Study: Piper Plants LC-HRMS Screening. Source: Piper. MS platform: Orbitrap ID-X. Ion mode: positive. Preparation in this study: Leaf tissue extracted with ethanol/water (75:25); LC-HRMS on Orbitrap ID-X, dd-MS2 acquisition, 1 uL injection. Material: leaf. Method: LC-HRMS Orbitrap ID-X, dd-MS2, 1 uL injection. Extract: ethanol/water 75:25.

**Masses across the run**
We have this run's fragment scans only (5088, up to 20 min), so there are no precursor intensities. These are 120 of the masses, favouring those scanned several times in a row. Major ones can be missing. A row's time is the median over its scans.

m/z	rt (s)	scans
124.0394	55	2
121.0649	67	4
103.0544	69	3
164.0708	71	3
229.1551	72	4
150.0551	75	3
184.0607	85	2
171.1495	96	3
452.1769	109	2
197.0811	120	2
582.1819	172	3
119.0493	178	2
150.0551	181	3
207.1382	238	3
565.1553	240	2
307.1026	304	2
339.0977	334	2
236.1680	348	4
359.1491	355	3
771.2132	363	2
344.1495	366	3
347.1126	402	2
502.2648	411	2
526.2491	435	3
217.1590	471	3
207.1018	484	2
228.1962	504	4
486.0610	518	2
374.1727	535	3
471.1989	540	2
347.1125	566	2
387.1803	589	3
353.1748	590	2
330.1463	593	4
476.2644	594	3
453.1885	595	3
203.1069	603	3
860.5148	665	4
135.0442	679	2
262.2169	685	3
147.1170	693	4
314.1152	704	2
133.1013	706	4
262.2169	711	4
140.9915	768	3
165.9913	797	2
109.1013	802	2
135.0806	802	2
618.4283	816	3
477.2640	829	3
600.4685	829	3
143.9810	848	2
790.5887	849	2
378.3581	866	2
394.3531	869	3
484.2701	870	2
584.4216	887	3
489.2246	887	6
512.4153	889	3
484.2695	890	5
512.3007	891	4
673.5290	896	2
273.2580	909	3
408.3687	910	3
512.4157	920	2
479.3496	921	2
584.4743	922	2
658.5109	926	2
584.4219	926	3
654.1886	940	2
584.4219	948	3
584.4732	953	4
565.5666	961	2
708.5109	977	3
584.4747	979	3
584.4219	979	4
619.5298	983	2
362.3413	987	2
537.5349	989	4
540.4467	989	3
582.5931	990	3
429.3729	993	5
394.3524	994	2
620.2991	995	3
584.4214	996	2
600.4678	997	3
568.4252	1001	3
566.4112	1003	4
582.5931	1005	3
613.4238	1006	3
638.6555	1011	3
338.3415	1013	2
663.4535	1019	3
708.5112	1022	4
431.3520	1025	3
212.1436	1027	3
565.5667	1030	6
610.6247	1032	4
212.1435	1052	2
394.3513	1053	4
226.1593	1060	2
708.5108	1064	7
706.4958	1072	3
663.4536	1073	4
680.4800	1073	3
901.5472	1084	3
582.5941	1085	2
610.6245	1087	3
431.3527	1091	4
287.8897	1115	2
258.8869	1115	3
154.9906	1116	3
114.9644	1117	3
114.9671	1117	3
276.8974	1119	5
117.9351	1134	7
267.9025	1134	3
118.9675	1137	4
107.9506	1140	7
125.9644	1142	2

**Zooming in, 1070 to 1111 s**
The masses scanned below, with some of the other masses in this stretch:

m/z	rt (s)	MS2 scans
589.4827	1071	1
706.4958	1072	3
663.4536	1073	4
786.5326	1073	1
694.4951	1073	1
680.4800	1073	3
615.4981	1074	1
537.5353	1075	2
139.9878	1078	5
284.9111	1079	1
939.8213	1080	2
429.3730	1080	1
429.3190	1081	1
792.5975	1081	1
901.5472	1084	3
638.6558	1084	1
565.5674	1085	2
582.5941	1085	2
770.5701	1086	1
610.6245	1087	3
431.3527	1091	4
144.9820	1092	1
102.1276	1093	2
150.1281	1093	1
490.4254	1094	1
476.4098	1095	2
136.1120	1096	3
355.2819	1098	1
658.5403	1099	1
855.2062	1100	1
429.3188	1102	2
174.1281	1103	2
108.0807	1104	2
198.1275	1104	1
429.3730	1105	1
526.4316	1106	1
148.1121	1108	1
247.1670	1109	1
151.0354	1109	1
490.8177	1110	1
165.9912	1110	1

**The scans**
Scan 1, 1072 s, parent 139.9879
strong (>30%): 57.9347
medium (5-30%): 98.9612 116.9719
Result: Reads as inorganic or metal-containing ion. (p = 0.80)

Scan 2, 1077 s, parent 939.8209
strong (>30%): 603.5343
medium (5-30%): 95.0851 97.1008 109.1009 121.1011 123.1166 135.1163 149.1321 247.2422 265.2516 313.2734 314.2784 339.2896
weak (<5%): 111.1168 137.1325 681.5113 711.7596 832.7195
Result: Tentative composition C57H111O9+. This scan alone may not settle the call. Some main peaks are unassigned, so the spectrum may be mixed.

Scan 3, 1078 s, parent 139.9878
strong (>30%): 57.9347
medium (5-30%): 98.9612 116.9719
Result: Reads as inorganic or metal-containing ion. (p = 0.80)

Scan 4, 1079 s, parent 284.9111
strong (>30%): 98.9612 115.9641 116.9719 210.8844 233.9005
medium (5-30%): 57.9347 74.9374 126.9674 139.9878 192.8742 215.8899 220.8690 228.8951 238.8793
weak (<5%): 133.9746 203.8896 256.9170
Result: Reads as inorganic or metal-containing ion. (p = 0.80)

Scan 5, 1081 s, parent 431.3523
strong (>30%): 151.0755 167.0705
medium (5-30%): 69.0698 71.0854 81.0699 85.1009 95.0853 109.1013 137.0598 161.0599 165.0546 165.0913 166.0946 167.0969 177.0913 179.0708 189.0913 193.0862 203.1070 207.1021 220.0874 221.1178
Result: C28H47O3+; most likely C28H46O3 as [M+H]+. No structure assigned. (p = 0.73).
Possible structures for C28H46O3 [M+H]+ (probability): CC(=CCC1=C(O)C(C)=C(C)C(=O)C1=O)CCCC(C)CCCC(C)CCCC(C)C 0.25; CC1=C(C)C2=C(CCC(C)(CCCC(C)CCCC(C)CCCC(C)C)O2)C(=O)C1=O 0.19; 2-hexadecyl-2,7,8-trimethyl-3,4-dihydrochromene-5,6-dione, CCCCCCCCCCCCCCCCC1(C)CCC2=C(O1)C(C)=C(C)C(=O)C2=O 0.03; something else 0.53

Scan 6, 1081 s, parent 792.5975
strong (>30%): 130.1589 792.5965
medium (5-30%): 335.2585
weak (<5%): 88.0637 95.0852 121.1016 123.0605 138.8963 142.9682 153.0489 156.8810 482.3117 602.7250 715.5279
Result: Likely the lipid HexCer 38:2;O3 (C44H83NO9, [M+Na]+). This ion alone may not settle the call. (p = 0.81)

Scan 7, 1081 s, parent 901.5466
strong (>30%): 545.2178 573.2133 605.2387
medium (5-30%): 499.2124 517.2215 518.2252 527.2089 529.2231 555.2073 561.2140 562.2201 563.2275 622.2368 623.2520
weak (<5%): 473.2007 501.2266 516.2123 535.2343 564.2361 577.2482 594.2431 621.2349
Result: Assigned product ions: 605.2387 C35H33N4O6+, 573.2133 C34H29N4O5+, 563.2275 C33H31N4O5+, 545.2178 C33H29N4O4+. C55H73N4O7+; most likely C55H72N4O7 as [M+H]+. No structure assigned. (p = 0.84) Class: Tetrapyrroles and derivatives.

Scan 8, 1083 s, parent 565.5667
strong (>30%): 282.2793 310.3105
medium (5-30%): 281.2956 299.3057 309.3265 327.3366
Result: Likely N-[2-(hexadecanoylamino)ethyl]octadecanamide, CCCCCCCCCCCCCCCCCC(=O)NCCNC(=O)CCCCCCCCCCCCCCC or a close isomer (C36H72N2O2, [M+H]+). (p = 0.73) Class: Fatty Acyls.

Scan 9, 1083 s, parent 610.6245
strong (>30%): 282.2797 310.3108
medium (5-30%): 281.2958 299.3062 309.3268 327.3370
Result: Tentative composition C38H80N3O2+. This ion alone may not settle the call. (p = 0.77)

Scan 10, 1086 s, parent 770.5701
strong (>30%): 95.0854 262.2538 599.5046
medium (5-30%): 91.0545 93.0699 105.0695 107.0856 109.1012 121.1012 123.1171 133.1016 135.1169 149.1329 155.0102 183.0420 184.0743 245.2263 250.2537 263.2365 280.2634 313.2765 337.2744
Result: Assigned ions: 599.5046 C39H67O4+, 183.0420 C5H12O5P+, 95.0854 C7H11+. Tentative composition C43H81NO8P+. (p = 0.83)

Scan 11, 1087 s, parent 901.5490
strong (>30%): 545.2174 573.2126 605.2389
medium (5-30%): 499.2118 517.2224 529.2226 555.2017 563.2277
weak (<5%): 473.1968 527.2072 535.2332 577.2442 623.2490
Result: C55H73N4O7+; most likely C55H72N4O7 as [M+H]+. No structure assigned. (p = 0.84) Class: Tetrapyrroles and derivatives.

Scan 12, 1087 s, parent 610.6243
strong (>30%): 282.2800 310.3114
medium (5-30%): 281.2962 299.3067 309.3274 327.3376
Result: Tentative composition C38H80N3O2+. This ion alone may not settle the call.

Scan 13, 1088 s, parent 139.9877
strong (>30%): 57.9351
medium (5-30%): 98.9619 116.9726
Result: Reads as inorganic or metal-containing ion. (p = 0.80)

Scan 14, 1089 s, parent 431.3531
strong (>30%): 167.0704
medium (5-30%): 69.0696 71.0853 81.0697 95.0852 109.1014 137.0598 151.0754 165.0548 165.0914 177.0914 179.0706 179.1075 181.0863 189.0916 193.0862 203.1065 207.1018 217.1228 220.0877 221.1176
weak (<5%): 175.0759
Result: Fragments: 193.0862 C11H13O3+, 167.0704 C9H11O3+, 165.0914 C10H13O2+, 151.0754 C9H11O2+. C28H47O3+; most likely C28H46O3 as [M+H]+. No structure assigned. (p = 0.75).
Possible structures for C28H46O3 [M+H]+ (probability): CC(=CCC1=C(O)C(C)=C(C)C(=O)C1=O)CCCC(C)CCCC(C)CCCC(C)C 0.25; CC1=C(C)C2=C(CCC(C)(CCCC(C)CCCC(C)CCCC(C)C)O2)C(=O)C1=O 0.19; 2-hexadecyl-2,7,8-trimethyl-3,4-dihydrochromene-5,6-dione, CCCCCCCCCCCCCCCCC1(C)CCC2=C(O1)C(C)=C(C)C(=O)C2=O 0.03; something else 0.53

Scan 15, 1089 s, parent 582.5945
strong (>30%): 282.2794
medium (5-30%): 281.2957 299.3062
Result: Comes out with scan 8, and together they fit one molecule, C36H72N2O2, as [M+H]+ there and [M+NH4]+ here. Fragment formulas: 282.2794 C18H36NO+, 281.2957 C18H37N2+. [M+NH4]+ of C36H72N2O2; a weak lead is N-[2-(hexadecanoylamino)ethyl]octadecanamide, CCCCCCCCCCCCCCCCCC(=O)NCCNC(=O)CCCCCCCCCCCCCCC or something close to it. (p = 0.50).
Possible structures for C36H72N2O2 [M+NH4]+ (probability): N-[2-(hexadecanoylamino)ethyl]octadecanamide, CCCCCCCCCCCCCCCCCC(=O)NCCNC(=O)CCCCCCCCCCCCCCC 0.38; something else 0.62

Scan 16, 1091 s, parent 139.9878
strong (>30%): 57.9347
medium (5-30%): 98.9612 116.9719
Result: Reads as inorganic or metal-containing ion. (p = 0.80)

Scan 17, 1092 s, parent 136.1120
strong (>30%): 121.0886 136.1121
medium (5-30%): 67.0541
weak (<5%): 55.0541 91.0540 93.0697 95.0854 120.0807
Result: The ion is C9H14N+. (p = 1.00)

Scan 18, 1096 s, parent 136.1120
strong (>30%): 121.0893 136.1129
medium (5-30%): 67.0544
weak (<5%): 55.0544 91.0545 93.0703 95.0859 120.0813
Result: Peaks explained: 120.0813 C8H10N+, 93.0703 C7H9+, 91.0545 C7H7+, 67.0544 C5H7+. The ion is C9H14N+. (p = 1.00)

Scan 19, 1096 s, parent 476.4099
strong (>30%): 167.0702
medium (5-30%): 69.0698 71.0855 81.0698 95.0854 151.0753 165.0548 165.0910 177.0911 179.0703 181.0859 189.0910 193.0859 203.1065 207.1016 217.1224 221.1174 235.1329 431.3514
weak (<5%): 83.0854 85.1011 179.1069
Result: Assigned product ions: 207.1016 C12H15O3+, 167.0702 C9H11O3+, 151.0753 C9H11O2+. Formula only (level 4): C30H53NO3, [M+H]+.

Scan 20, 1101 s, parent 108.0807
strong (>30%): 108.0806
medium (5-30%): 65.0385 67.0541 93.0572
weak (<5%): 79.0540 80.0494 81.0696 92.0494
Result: Assigned product ions: 67.0541 C5H7+, 65.0385 C5H5+. The ion is C7H10N+. (p = 1.00) Class: Pyridines and derivatives.

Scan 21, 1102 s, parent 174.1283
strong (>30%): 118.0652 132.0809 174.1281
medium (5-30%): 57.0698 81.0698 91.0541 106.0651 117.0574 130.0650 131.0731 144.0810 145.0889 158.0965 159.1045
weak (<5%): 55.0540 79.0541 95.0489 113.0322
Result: [M+H]+ of 2,2,4-Trimethyl-1,2-dihydroquinoline (C12H15N); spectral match. CC1=CC(C)(C)Nc2ccccc21. (Quinolines and derivatives)

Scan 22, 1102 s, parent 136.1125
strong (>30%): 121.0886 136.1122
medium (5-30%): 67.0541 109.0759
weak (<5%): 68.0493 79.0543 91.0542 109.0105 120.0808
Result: Assigned ions: 120.0808 C8H10N+, 67.0541 C5H7+. The ion is C9H14N+. (p = 1.00)

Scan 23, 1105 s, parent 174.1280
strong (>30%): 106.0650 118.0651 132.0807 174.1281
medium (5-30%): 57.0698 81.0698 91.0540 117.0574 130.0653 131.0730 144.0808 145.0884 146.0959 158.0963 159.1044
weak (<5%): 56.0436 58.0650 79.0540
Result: Putatively 2,2,4-Trimethyl-1,2-dihydroquinoline (C12H15N, [M+H]+): CC1=CC(C)(C)Nc2ccccc21. Belongs to Organoheterocyclic compounds > Quinolines and derivatives.

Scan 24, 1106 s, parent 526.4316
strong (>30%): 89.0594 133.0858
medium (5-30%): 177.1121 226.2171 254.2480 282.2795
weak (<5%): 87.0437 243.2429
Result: C27H60NO8+; most likely C27H56O8 as [M+NH4]+. No structure assigned. (p = 0.94). Class: Organooxygen compounds.
Possible structures for C27H56O8 [M+NH4]+ (probability): CCCCCCCCCCCCCOCCOCCOCCOCCOCCOCCOCCO 0.19; CCCCCCCCCCCC(C)OCCOCCOCCOCCOCCOCCOCCO (in silico) 0.10; something else 0.71

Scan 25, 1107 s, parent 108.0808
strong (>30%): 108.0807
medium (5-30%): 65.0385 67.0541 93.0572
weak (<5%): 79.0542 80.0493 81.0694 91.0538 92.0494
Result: The ion is C7H10N+. (p = 1.00) Class: Pyridines and derivatives.

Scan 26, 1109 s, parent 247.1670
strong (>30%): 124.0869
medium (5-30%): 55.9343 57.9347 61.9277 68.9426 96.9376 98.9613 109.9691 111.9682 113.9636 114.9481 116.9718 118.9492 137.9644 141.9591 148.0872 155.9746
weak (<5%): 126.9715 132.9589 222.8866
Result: The ion at 124.0869 would be the monomer if this is a proton-bound dimer. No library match. Formula: undetermined. Fragments with one fitting formula: 148.0872 C8H10N3+, 124.0869 C6H10N3+.

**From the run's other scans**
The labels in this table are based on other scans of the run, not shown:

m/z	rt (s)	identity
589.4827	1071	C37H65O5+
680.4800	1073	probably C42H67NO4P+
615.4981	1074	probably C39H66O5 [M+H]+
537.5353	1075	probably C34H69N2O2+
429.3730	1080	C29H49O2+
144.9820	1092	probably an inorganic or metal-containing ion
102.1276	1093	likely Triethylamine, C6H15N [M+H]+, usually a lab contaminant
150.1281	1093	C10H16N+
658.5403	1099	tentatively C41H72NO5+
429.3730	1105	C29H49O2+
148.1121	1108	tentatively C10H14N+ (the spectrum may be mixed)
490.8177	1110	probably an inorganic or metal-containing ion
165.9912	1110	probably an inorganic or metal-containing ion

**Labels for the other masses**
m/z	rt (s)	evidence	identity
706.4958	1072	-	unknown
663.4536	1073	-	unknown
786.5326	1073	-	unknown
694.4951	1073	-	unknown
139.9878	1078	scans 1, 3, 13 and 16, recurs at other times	probably an inorganic or metal-containing ion (perhaps background, or a peak's tail)
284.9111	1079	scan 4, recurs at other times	probably an inorganic or metal-containing ion (perhaps background, or a peak's tail)
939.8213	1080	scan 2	tentatively C57H111O9+ (the spectrum may be mixed)
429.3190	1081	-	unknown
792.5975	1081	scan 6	likely HexCer 38:2;O3, C44H83NO9 [M+Na]+
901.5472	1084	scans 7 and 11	probably C55H72N4O7 [M+H]+
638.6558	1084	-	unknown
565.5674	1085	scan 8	likely N-[2-(hexadecanoylamino)ethyl]octadecanamide or an isomer, C36H72N2O2 [M+H]+, usually a lab contaminant
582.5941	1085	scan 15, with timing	probably [M+NH4]+ of the molecule that gives 565.5674 (likely N-[2-(hexadecanoylamino)ethyl]octadecanamide or an isomer), usually a lab contaminant
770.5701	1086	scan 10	tentatively C43H81NO8P+
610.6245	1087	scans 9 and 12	tentatively C38H80N3O2+
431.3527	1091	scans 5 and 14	probably C28H46O3 [M+H]+
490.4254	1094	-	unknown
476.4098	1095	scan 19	probably C30H53NO3 [M+H]+
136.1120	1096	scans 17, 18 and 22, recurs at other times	C9H14N+ (perhaps background, or a peak's tail)
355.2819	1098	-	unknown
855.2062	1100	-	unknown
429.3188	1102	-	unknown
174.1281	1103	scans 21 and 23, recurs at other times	putatively 2,2,4-Trimethyl-1,2-dihydroquinoline, C12H15N [M+H]+, usually a lab contaminant (perhaps background, or a peak's tail)
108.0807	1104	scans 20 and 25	C7H10N+
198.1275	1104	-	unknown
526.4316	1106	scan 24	probably C27H56O8 [M+NH4]+
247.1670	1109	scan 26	unknown
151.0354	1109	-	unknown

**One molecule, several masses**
- At 1085 s, 2 masses probably come from one molecule, likely N-[2-(hexadecanoylamino)ethyl]octadecanamide or an isomer (C36H72N2O2), usually a lab contaminant: 565.5674 [M+H]+ and 582.5941 [M+NH4]+.